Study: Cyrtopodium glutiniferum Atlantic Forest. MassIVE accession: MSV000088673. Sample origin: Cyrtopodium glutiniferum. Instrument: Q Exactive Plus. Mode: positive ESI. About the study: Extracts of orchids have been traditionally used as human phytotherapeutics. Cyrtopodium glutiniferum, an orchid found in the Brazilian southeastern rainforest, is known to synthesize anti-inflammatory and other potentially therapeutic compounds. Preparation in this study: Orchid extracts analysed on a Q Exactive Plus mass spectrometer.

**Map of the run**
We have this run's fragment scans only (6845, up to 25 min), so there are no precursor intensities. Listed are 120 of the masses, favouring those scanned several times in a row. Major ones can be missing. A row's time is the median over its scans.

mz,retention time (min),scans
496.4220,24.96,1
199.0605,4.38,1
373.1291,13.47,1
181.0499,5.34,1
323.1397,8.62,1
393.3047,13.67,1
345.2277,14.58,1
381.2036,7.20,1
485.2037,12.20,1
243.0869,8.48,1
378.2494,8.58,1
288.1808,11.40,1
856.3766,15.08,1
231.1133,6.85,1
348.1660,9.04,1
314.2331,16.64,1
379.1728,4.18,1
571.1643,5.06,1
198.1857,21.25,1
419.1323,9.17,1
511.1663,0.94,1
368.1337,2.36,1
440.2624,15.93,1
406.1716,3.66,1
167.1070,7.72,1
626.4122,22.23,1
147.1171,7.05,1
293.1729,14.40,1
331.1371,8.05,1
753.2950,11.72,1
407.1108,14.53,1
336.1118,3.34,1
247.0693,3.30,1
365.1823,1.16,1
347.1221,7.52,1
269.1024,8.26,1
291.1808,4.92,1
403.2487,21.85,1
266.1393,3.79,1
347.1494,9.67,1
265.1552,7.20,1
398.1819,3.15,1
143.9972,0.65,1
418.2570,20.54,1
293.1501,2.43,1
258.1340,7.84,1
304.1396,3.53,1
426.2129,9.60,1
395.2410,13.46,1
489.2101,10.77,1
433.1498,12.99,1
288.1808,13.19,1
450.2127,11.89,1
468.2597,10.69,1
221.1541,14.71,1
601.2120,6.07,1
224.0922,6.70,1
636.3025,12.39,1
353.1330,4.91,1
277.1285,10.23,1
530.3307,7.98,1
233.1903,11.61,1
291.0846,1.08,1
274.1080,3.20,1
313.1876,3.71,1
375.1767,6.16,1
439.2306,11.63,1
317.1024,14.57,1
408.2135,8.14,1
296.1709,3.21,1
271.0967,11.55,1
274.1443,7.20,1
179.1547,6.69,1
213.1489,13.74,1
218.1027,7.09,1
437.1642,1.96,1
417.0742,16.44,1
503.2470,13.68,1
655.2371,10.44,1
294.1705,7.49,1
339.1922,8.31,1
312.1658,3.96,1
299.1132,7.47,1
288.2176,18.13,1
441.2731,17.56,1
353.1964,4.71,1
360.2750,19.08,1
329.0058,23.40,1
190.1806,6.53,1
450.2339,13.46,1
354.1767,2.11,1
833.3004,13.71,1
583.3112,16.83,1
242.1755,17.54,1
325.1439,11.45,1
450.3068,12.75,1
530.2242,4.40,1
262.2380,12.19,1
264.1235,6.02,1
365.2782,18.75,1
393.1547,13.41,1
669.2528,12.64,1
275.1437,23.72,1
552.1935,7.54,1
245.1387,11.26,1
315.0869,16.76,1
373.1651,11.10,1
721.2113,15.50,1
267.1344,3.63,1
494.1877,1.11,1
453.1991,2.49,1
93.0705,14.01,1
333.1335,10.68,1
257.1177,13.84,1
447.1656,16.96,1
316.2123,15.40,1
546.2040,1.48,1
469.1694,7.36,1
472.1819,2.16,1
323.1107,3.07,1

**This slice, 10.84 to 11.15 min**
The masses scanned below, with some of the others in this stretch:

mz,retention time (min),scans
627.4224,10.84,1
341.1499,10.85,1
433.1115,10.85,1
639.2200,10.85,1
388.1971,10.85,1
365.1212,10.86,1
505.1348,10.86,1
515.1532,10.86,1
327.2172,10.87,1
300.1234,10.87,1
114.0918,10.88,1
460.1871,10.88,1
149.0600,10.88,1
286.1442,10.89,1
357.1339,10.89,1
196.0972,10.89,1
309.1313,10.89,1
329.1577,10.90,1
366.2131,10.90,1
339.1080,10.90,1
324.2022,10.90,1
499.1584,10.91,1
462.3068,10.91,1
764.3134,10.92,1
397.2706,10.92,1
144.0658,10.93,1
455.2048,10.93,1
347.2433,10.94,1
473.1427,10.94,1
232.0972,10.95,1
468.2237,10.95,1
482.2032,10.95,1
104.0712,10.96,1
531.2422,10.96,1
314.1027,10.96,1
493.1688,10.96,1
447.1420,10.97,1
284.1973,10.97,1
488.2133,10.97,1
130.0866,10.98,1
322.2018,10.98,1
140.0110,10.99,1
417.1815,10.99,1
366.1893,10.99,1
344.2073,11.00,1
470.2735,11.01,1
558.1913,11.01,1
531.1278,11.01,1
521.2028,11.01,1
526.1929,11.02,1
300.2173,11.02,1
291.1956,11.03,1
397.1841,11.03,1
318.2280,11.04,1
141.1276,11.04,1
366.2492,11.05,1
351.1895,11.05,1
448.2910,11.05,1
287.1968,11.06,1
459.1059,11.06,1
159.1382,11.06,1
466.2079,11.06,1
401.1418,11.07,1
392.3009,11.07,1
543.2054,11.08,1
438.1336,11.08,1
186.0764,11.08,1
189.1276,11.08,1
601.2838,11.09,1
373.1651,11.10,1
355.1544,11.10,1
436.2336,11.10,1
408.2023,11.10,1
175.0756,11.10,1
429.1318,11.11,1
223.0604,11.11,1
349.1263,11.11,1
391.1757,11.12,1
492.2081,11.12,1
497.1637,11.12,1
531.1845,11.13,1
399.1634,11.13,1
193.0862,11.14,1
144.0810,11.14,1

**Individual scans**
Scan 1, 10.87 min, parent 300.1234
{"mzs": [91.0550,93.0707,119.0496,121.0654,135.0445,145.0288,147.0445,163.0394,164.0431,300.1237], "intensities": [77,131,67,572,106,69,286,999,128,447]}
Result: Level 3: C17H17NO4 | [M+H]+ | n-trans-caffeoyltyramine or isomer | O=C(C=Cc1ccc(O)c(O)c1)NCCc1ccc(O)cc1. Compound class: Phenylpropanoids and polyketides / Cinnamic acids and derivatives.
Fragment ions: 300.1237 C17H18NO4+ (precursor); 163.0394 C9H7O3+; 145.0288 C9H5O2+; 135.0445 C8H7O2+; 121.0654 C8H9O+; 93.0707 C7H9+

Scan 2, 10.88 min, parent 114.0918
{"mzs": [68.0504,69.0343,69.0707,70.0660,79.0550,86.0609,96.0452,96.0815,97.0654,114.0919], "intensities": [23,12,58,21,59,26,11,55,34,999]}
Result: Ion formula C6H12NO+; adduct and structure open. (p = 1.00).
Fragment ions: 114.0919 C6H12NO+ (precursor); 97.0654 C6H9O+; 96.0815 C6H10N+; 86.0609 C4H8NO+; 79.0550 C6H7+; 70.0660 C4H8N+; 69.0707 C5H9+; 69.0343 C4H5O+; 68.0504 C4H6N+

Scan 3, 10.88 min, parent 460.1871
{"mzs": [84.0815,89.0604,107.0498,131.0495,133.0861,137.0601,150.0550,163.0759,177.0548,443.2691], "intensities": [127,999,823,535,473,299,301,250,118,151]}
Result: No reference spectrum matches. Formula: undetermined. Fragments with one fitting formula: 131.0495 C9H7O+, 107.0498 C7H7O+, 89.0604 C4H9O2+, 84.0815 C5H10N+. Commonly read as 89.0604 (polyethylene glycol unit), though other structures fit.

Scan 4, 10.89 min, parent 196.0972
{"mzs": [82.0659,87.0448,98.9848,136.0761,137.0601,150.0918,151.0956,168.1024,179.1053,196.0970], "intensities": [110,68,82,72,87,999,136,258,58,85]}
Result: Ion formula C10H14NO3+; adduct and structure open. (p = 1.00).
Fragment ions: 196.0970 C10H14NO3+ (precursor); 168.1024 C9H14NO2+; 150.0918 C9H12NO+; 137.0601 C8H9O2+; 136.0761 C8H10NO+; 87.0448 C4H7O2+; 82.0659 C5H8N+

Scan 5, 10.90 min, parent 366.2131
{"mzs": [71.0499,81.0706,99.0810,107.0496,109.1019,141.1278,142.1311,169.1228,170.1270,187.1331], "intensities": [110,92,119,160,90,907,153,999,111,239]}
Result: Likely formula C16H28O8 ([M+NH4]+, ion C16H32NO8+). (p = 0.98). Likely class: Fatty Acyls.
Candidates for C16H28O8 [M+NH4]+, with the chance of each: CCCCCC(=O)CCCC(=O)OC1OC(CO)C(O)C(O)C1O (in silico), p=0.15; something else, p=0.85
Fragment ions: 187.1331 C10H19O3+; 169.1228 C10H17O2+; 141.1278 C9H17O+; 109.1019 C8H13+; 107.0496 C7H7O+; 99.0810 C6H11O+; 81.0706 C6H9+; 71.0499 C4H7O+

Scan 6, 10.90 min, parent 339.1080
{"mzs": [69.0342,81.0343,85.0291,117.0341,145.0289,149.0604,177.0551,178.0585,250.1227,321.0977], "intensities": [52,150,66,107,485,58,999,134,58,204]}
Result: Ion formula C16H19O8+; adduct and structure open. (p = 1.00). Likely class: Cinnamic acids and derivatives.
Fragment ions: 321.0977 C16H17O7+; 177.0551 C10H9O3+; 149.0604 C9H9O2+; 145.0289 C9H5O2+; 117.0341 C8H5O+; 85.0291 C4H5O2+; 81.0343 C5H5O+; 69.0342 C4H5O+

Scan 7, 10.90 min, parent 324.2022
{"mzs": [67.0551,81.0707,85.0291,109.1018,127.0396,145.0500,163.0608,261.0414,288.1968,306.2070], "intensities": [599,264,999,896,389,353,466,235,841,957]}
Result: Likely formula C14H26O7 ([M+NH4]+, ion C14H30NO7+). (p = 0.96).
Fragment ions: 163.0608 C6H11O5+; 145.0500 C6H9O4+; 127.0396 C6H7O3+; 109.1018 C8H13+; 85.0291 C4H5O2+; 81.0707 C6H9+; 67.0551 C5H7+

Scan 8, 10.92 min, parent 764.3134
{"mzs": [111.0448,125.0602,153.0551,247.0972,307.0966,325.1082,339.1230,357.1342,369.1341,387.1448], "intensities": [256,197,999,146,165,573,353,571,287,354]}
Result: Likely formula C37H46O16 ([M+NH4]+, ion C37H50NO16+). (p = 0.95).
Fragment ions: 387.1448 C21H23O7+; 369.1341 C21H21O6+; 357.1342 C20H21O6+; 325.1082 C19H17O5+; 247.0972 C14H15O4+; 153.0551 C8H9O3+; 125.0602 C7H9O2+; 111.0448 C6H7O2+

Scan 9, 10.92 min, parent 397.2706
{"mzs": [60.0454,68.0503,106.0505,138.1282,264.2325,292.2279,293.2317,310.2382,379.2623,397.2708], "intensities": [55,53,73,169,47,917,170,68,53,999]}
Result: Likely formula C21H36N2O5 ([M+H]+, ion C21H37N2O5+). (p = 0.85). Likely class: Carboxylic acids and derivatives.
Fragment ions: 397.2708 C21H37N2O5+ (precursor); 379.2623 C21H35N2O4+; 292.2279 C18H30NO2+; 138.1282 C9H16N+; 106.0505 C3H8NO3+; 68.0503 C4H6N+; 60.0454 C2H6NO+

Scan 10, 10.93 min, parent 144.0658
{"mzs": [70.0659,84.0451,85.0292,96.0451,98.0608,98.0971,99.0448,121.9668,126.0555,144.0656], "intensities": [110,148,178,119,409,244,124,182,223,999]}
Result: Ion formula C6H10NO3+; adduct and structure open. (p = 1.00).
Fragment ions: 144.0656 C6H10NO3+ (precursor); 126.0555 C6H8NO2+; 99.0448 C5H7O2+; 98.0608 C5H8NO+; 96.0451 C5H6NO+; 85.0292 C4H5O2+; 84.0451 C4H6NO+; 70.0659 C4H8N+

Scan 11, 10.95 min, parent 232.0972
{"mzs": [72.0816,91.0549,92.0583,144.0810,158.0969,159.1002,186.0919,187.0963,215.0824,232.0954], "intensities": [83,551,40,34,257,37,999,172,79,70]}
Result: Likely formula C13H13NO3 ([M+H]+, ion C13H14NO3+). (p = 0.86).
Fragment ions: 232.0954 C13H14NO3+ (precursor); 186.0919 C12H12NO+; 158.0969 C11H12N+; 91.0549 C7H7+

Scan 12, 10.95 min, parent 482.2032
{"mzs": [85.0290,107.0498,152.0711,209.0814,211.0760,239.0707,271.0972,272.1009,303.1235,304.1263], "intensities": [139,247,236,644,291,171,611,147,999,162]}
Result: Ion formula C23H32NO10+; adduct and structure open. (p = 0.98).
Fragment ions: 303.1235 C17H19O5+; 271.0972 C16H15O4+; 239.0707 C15H11O3+; 211.0760 C14H11O2+; 209.0814 C11H13O4+; 152.0711 C8H10NO2+; 107.0498 C7H7O+; 85.0290 C4H5O2+

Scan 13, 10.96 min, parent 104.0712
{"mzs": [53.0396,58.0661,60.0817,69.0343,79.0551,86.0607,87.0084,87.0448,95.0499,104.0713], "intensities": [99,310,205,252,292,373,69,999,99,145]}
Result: Likely formula C4H9NO2 ([M+H]+, ion C4H10NO2+). (p = 0.99).
Candidates for C4H9NO2 [M+H]+, with the chance of each: gamma-Aminobutyric acid, NCCCC(=O)O, p=0.16; something else, p=0.84
Fragment ions: 104.0713 C4H10NO2+ (precursor); 87.0448 C4H7O2+; 86.0607 C4H8NO+; 69.0343 C4H5O+; 60.0817 C3H10N+; 58.0661 C3H8N+

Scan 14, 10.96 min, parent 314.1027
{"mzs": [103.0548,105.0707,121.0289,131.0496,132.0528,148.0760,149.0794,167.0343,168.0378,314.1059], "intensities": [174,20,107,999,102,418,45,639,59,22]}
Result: Likely formula C17H15NO5 ([M+H]+, ion C17H16NO5+). (p = 0.75).
Fragment ions: 314.1059 C17H16NO5+ (precursor); 167.0343 C8H7O4+; 148.0760 C9H10NO+; 131.0496 C9H7O+; 121.0289 C7H5O2+; 103.0548 C8H7+

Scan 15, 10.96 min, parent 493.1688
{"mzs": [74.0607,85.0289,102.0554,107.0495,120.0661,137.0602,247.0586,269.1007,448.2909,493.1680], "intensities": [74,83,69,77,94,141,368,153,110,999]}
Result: Likely formula C22H30O11 ([M+Na]+, ion C22H30NaO11+). (p = 0.90).
Fragment ions: 493.1680 C22H30NaO11+ (precursor); 269.1007 C11H18NaO6+; 247.0586 C11H12NaO5+; 137.0602 C8H9O2+; 107.0495 C7H7O+; 85.0289 C4H5O2+

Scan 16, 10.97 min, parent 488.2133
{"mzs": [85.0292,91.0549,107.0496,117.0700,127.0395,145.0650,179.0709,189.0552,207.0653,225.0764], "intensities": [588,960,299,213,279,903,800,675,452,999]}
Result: Elutes with scan 15, and the two masses fit one molecule, C22H30O11, as [M+Na]+ there and [M+NH4]+ here. So this ion is probably C22H34NO11+.
Fragment ions: 225.0764 C11H13O5+; 207.0653 C11H11O4+; 189.0552 C11H9O3+; 179.0709 C10H11O3+; 145.0650 C10H9O+; 127.0395 C6H7O3+; 117.0700 C9H9+; 107.0496 C7H7O+; 91.0549 C7H7+; 85.0292 C4H5O2+

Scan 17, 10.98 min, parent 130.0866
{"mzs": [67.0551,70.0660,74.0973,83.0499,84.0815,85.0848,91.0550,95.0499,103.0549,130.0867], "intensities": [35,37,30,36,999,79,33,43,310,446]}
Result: Likely formula C6H11NO2 ([M+H]+, ion C6H12NO2+). (p = 0.91).
Fragment ions: 130.0867 C6H12NO2+ (precursor); 95.0499 C6H7O+; 84.0815 C5H10N+

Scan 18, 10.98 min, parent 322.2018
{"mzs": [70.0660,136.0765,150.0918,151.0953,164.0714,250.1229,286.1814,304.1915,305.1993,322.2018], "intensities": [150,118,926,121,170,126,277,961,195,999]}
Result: Ion formula C18H28NO4+; adduct and structure open. (p = 0.99).
Fragment ions: 322.2018 C18H28NO4+ (precursor); 305.1993 C18H27NO3+•; 304.1915 C18H26NO3+; 286.1814 C18H24NO2+; 164.0714 C9H10NO2+; 150.0918 C9H12NO+; 136.0765 C8H10NO+; 70.0660 C4H8N+

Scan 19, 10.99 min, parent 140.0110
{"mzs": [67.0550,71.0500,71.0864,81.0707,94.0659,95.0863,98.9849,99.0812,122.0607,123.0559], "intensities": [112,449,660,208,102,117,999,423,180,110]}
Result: Tentative composition C2H7NO4P+. Much of the strong signal is not assigned to this ion.

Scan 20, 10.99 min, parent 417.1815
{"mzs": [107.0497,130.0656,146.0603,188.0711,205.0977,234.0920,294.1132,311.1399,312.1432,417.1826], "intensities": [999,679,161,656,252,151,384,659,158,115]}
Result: Likely formula C25H24N2O4 ([M+H]+, ion C25H25N2O4+). (p = 0.98).
Fragment ions: 417.1826 C25H25N2O4+ (precursor); 311.1399 C18H19N2O3+; 294.1132 C18H16NO3+; 234.0920 C16H12NO+; 205.0977 C11H13N2O2+; 188.0711 C11H10NO2+; 146.0603 C9H8NO+; 130.0656 C9H8N+; 107.0497 C7H7O+

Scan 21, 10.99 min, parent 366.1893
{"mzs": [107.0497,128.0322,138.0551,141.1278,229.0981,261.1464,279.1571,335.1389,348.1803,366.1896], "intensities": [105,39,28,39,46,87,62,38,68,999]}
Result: Likely formula C17H29NO6 ([M+Na]+, ion C17H29NNaO6+). (p = 0.98).
Fragment ions: 366.1896 C17H29NNaO6+ (precursor); 348.1803 C17H27NNaO5+; 141.1278 C9H17O+; 138.0551 C7H8NO2+; 128.0322 C3H7NNaO3+; 107.0497 C7H7O+

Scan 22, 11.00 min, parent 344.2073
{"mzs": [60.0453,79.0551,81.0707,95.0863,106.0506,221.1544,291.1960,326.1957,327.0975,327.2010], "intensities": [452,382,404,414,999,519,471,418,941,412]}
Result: Elutes with scan 21, and together they fit one molecule, C17H29NO6, as [M+Na]+ there and [M+H]+ here. The ion is then C17H30NO6+.
Fragment ions: 221.1544 C14H21O2+; 106.0506 C3H8NO3+; 95.0863 C7H11+; 81.0707 C6H9+; 79.0551 C6H7+; 60.0453 C2H6NO+

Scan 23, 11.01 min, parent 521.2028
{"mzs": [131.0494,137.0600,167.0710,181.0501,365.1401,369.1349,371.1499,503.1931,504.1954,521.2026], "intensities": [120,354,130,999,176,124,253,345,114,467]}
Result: Likely formula C26H32O11 ([M+H]+, ion C26H33O11+). (p = 0.97).
Fragment ions: 521.2026 C26H33O11+ (precursor); 503.1931 C26H31O10+; 371.1499 C21H23O6+; 369.1349 C21H21O6+; 181.0501 C9H9O4+; 167.0710 C9H11O3+; 137.0600 C8H9O2+; 131.0494 C9H7O+

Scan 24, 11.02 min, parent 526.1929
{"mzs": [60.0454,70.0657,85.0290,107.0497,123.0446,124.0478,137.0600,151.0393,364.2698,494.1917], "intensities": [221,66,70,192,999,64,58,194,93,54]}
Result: Ion formula C24H32NO12+; adduct and structure open. (p = 0.97).
Fragment ions: 151.0393 C8H7O3+; 137.0600 C8H9O2+; 123.0446 C7H7O2+; 107.0497 C7H7O+; 85.0290 C4H5O2+

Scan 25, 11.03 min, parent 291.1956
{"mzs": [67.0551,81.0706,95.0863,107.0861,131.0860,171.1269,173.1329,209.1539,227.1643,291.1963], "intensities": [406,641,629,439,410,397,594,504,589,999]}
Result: Ion formula C18H27O3+; adduct and structure open. (p = 0.97).
Fragment ions: 291.1963 C18H27O3+ (precursor); 209.1539 C13H21O2+; 173.1329 C13H17+; 131.0860 C10H11+; 107.0861 C8H11+; 95.0863 C7H11+; 81.0706 C6H9+; 67.0551 C5H7+

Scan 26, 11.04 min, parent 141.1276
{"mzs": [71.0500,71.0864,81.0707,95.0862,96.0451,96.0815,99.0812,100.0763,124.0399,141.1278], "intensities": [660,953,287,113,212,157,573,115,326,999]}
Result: Likely formula C9H16O ([M+H]+, ion C9H17O+). (p = 0.85).
Fragment ions: 141.1278 C9H17O+ (precursor); 99.0812 C6H11O+; 95.0862 C7H11+; 81.0707 C6H9+; 71.0864 C5H11+; 71.0500 C4H7O+

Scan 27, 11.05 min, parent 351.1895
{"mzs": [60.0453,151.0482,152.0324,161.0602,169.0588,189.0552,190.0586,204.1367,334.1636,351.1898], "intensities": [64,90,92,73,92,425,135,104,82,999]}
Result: Likely formula C16H28N2O5 ([M+Na]+, ion C16H28N2NaO5+). (p = 0.96). Likely class: Carboxylic acids and derivatives.
Fragment ions: 351.1898 C16H28N2NaO5+ (precursor); 334.1636 C16H25NNaO5+; 204.1367 C11H19NNaO+; 189.0552 C11H9O3+; 169.0588 C5H10N2NaO3+; 161.0602 C10H9O2+; 152.0324 C5H7NNaO3+; 151.0482 C5H8N2NaO2+; 60.0453 C2H6NO+

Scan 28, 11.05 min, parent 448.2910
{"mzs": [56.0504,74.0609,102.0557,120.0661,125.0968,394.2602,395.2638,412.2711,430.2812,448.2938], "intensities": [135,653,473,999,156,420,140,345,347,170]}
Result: Likely formula C22H41NO8 ([M+H]+, ion C22H42NO8+). (p = 0.82). Likely class: Carboxylic acids and derivatives.
Fragment ions: 448.2938 C22H42NO8+ (precursor); 430.2812 C22H40NO7+; 412.2711 C22H38NO6+; 394.2602 C22H36NO5+; 125.0968 C8H13O+; 120.0661 C4H10NO3+; 102.0557 C4H8NO2+; 74.0609 C3H8NO+; 56.0504 C3H6N+

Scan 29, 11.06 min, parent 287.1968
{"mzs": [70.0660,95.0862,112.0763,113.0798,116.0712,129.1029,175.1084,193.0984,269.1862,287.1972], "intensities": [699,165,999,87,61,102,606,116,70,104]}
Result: Likely formula C14H26N2O4 ([M+H]+, ion C14H27N2O4+). (p = 0.83). Likely class: Carboxylic acids and derivatives.
Candidates for C14H26N2O4 [M+H]+, with the chance of each: CCCCCCC(=O)NCCCC(NC(C)=O)C(=O)O (in silico), p=0.05; CCCCCCC(=O)NC(CCCNC(C)=O)C(=O)O (in silico), p=0.05; something else, p=0.90
Fragment ions: 287.1972 C14H27N2O4+ (precursor); 175.1084 C7H15N2O3+; 129.1029 C6H13N2O+; 116.0712 C5H10NO2+; 112.0763 C6H10NO+; 95.0862 C7H11+; 70.0660 C4H8N+

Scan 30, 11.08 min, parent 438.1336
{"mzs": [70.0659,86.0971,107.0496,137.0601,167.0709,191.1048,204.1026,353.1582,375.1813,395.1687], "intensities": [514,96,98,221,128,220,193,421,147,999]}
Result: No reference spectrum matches. Formula: undetermined. Fragments with one fitting formula: 107.0496 C7H7O+, 86.0971 C5H12N+, 70.0659 C4H8N+. Commonly read as 70.0659 (proline immonium), though other structures fit.

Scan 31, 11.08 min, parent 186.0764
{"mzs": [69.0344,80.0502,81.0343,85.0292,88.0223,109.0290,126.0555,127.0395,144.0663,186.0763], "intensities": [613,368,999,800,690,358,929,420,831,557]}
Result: Ion formula C8H12NO4+; adduct and structure open. (p = 1.00).
Fragment ions: 186.0763 C8H12NO4+ (precursor); 144.0663 C6H10NO3+; 127.0395 C6H7O3+; 126.0555 C6H8NO2+; 109.0290 C6H5O2+; 85.0292 C4H5O2+; 81.0343 C5H5O+; 80.0502 C5H6N+; 69.0344 C4H5O+

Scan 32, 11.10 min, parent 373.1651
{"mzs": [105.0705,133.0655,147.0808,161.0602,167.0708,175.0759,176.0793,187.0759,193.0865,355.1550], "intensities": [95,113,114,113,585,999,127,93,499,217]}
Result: Ion formula C21H25O6+; adduct and structure open. (p = 1.00).
Candidates for C21H26O7 [M+H-H2O]+, with the chance of each: COc1cc(CC(CO)c2cc(C=CCO)cc(OC)c2O)cc(OC)c1O (in silico), p=0.10; something else, p=0.90
Fragment ions: 355.1550 C21H23O5+; 193.0865 C11H13O3+; 187.0759 C12H11O2+; 175.0759 C11H11O2+; 167.0708 C9H11O3+; 161.0602 C10H9O2+; 147.0808 C10H11O+; 133.0655 C9H9O+; 105.0705 C8H9+

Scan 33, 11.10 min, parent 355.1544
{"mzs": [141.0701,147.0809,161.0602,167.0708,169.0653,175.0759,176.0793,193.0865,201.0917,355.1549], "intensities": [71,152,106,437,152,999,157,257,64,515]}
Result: Ion formula C21H23O5+; adduct and structure open. (p = 0.99).
Fragment ions: 355.1549 C21H23O5+ (precursor); 201.0917 C13H13O2+; 193.0865 C11H13O3+; 175.0759 C11H11O2+; 169.0653 C12H9O+; 167.0708 C9H11O3+; 161.0602 C10H9O2+; 147.0809 C10H11O+; 141.0701 C11H9+

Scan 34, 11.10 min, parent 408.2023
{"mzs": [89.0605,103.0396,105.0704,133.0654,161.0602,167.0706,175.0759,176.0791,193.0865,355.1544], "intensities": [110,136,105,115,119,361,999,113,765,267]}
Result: Likely formula C21H26O7 ([M+NH4]+, ion C21H30NO7+). (p = 0.99).
Fragment ions: 193.0865 C11H13O3+; 175.0759 C11H11O2+; 167.0706 C9H11O3+; 161.0602 C10H9O2+; 133.0654 C9H9O+; 105.0704 C8H9+; 103.0396 C4H7O3+; 89.0605 C4H9O2+

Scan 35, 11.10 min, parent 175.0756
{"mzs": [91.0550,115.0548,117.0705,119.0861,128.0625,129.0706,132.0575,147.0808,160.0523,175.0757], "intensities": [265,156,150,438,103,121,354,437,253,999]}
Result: Ion formula C11H11O2+; adduct and structure open. (p = 1.00).
Fragment ions: 175.0757 C11H11O2+ (precursor); 160.0523 C10H8O2+•; 147.0808 C10H11O+; 132.0575 C9H8O+•; 129.0706 C10H9+; 128.0625 C10H8+•; 119.0861 C9H11+; 117.0705 C9H9+; 115.0548 C9H7+; 91.0550 C7H7+

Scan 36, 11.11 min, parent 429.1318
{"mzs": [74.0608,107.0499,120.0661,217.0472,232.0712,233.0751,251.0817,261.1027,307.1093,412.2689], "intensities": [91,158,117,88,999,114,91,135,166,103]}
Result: Comes out with scan 34, and the two masses fit one molecule, C21H26O7, as [M+NH4]+ there and [M+K]+ here. The ion is then C21H26KO7+.
Fragment ions: 107.0499 C7H7O+

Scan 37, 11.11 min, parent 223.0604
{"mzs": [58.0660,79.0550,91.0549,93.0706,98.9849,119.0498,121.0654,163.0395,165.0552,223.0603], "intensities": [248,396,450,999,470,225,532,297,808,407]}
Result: Ion formula C11H11O5+; adduct and structure open. (p = 1.00).
Fragment ions: 223.0603 C11H11O5+ (precursor); 165.0552 C9H9O3+; 163.0395 C9H7O3+; 121.0654 C8H9O+; 119.0498 C8H7O+; 93.0706 C7H9+; 91.0549 C7H7+; 79.0550 C6H7+

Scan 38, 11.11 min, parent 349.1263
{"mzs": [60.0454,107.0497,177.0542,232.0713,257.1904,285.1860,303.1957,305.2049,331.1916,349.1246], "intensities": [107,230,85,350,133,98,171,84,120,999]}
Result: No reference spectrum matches. Formula: undetermined. Fragments with one fitting formula: 107.0497 C7H7O+.

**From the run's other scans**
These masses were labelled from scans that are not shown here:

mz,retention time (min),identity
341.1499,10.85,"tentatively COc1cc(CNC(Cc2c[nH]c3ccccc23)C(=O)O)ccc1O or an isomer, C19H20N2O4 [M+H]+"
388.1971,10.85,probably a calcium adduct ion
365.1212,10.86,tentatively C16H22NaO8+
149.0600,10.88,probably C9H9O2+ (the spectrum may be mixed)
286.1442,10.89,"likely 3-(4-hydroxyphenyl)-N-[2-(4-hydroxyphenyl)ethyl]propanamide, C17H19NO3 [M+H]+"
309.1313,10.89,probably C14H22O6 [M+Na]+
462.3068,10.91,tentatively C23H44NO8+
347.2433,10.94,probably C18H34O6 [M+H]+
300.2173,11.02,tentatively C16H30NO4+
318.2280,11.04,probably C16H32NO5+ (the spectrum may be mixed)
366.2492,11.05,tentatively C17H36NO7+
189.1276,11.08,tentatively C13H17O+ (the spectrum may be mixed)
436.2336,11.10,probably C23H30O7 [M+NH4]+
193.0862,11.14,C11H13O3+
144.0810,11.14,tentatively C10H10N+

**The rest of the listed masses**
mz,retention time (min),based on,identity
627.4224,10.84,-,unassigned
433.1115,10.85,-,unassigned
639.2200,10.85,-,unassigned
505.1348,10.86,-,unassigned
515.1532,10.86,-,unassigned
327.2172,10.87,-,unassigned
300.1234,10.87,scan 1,"tentatively n-trans-caffeoyltyramine or an isomer, C17H17NO4 [M+H]+"
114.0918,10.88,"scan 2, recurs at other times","C6H12NO+ (perhaps background, or a peak's tail)"
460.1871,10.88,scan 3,unassigned
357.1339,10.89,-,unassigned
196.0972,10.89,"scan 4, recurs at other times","C10H14NO3+ (perhaps background, or a peak's tail)"
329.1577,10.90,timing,probably [M+Na]+ of the molecule that gives 324.2022 (C14H26O7)
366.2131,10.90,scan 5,probably C16H28O8 [M+NH4]+
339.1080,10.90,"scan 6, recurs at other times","C16H19O8+ (perhaps background, or a peak's tail)"
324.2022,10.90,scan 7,probably C14H26O7 [M+NH4]+
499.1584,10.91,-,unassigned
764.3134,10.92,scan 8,probably C37H46O16 [M+NH4]+
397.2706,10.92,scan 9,probably C21H36N2O5 [M+H]+
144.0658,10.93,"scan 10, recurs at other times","C6H10NO3+ (perhaps background, or a peak's tail)"
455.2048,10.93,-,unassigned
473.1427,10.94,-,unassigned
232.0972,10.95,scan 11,probably C13H13NO3 [M+H]+
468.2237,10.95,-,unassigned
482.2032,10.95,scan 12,C23H32NO10+
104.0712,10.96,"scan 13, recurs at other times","probably C4H9NO2 [M+H]+ (perhaps background, or a peak's tail)"
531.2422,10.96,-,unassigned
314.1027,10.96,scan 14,probably C17H15NO5 [M+H]+
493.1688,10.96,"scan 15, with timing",probably [M+Na]+ of the molecule that gives 488.2133 (C22H30O11)
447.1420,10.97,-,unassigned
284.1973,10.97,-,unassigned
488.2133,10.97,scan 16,probably C22H30O11 [M+NH4]+
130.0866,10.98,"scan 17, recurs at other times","probably C6H11NO2 [M+H]+ (perhaps background, or a peak's tail)"
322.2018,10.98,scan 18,C18H28NO4+
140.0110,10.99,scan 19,tentatively C2H7NO4P+ (the spectrum may be mixed)
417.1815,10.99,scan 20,probably C25H24N2O4 [M+H]+
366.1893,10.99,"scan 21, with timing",probably [M+Na]+ of the molecule that gives 344.2073 (C17H29NO6)
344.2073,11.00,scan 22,probably C17H29NO6 [M+H]+
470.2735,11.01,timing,probably [M+Na]+ of the molecule that gives 448.2910 (C22H41NO8)
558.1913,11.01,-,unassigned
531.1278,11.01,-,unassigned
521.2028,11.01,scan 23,probably C26H32O11 [M+H]+
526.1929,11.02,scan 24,C24H32NO12+
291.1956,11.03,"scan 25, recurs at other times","C18H27O3+ (perhaps background, or a peak's tail)"
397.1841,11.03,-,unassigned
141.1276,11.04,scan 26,probably C9H16O [M+H]+
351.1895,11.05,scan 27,probably C16H28N2O5 [M+Na]+
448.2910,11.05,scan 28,probably C22H41NO8 [M+H]+
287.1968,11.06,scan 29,probably C14H26N2O4 [M+H]+
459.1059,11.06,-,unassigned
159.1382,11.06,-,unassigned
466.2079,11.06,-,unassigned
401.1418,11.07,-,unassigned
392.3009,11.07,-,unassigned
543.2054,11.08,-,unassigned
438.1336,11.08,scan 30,unassigned
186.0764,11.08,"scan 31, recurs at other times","C8H12NO4+ (perhaps background, or a peak's tail)"
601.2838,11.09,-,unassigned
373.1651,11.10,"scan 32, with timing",probably [M+H-H2O]+ of the molecule that gives 408.2023 (C21H26O7)
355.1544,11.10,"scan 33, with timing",probably [M+H-2H2O]+ of the molecule that gives 408.2023 (C21H26O7)
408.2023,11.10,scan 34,probably C21H26O7 [M+NH4]+
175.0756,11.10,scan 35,C11H11O2+
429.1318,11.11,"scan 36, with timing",probably [M+K]+ of the molecule that gives 408.2023 (C21H26O7)
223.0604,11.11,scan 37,C11H11O5+
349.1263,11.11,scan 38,unassigned
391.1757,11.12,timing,probably [M+H]+ of the molecule that gives 408.2023 (C21H26O7)
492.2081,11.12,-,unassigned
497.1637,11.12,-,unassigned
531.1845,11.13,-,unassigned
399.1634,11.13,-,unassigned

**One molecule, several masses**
- At 10.90 min, 2 masses probably come from one molecule, C14H26O7: 324.2022 [M+NH4]+ and 329.1577 [M+Na]+.
- At 10.97 min, 2 masses probably come from one molecule, C22H30O11: 488.2133 [M+NH4]+ and 493.1688 [M+Na]+.
- At 11.00 min, 2 masses probably come from one molecule, C17H29NO6: 344.2073 [M+H]+ and 366.1893 [M+Na]+.
- At 11.05 min, 2 masses probably come from one molecule, C22H41NO8: 448.2910 [M+H]+ and 470.2735 [M+Na]+.
- At 11.10 min, 5 masses probably come from one molecule, C21H26O7: 408.2023 [M+NH4]+, 391.1757 [M+H]+, 429.1318 [M+K]+, 373.1651 [M+H-H2O]+ and 355.1544 [M+H-2H2O]+.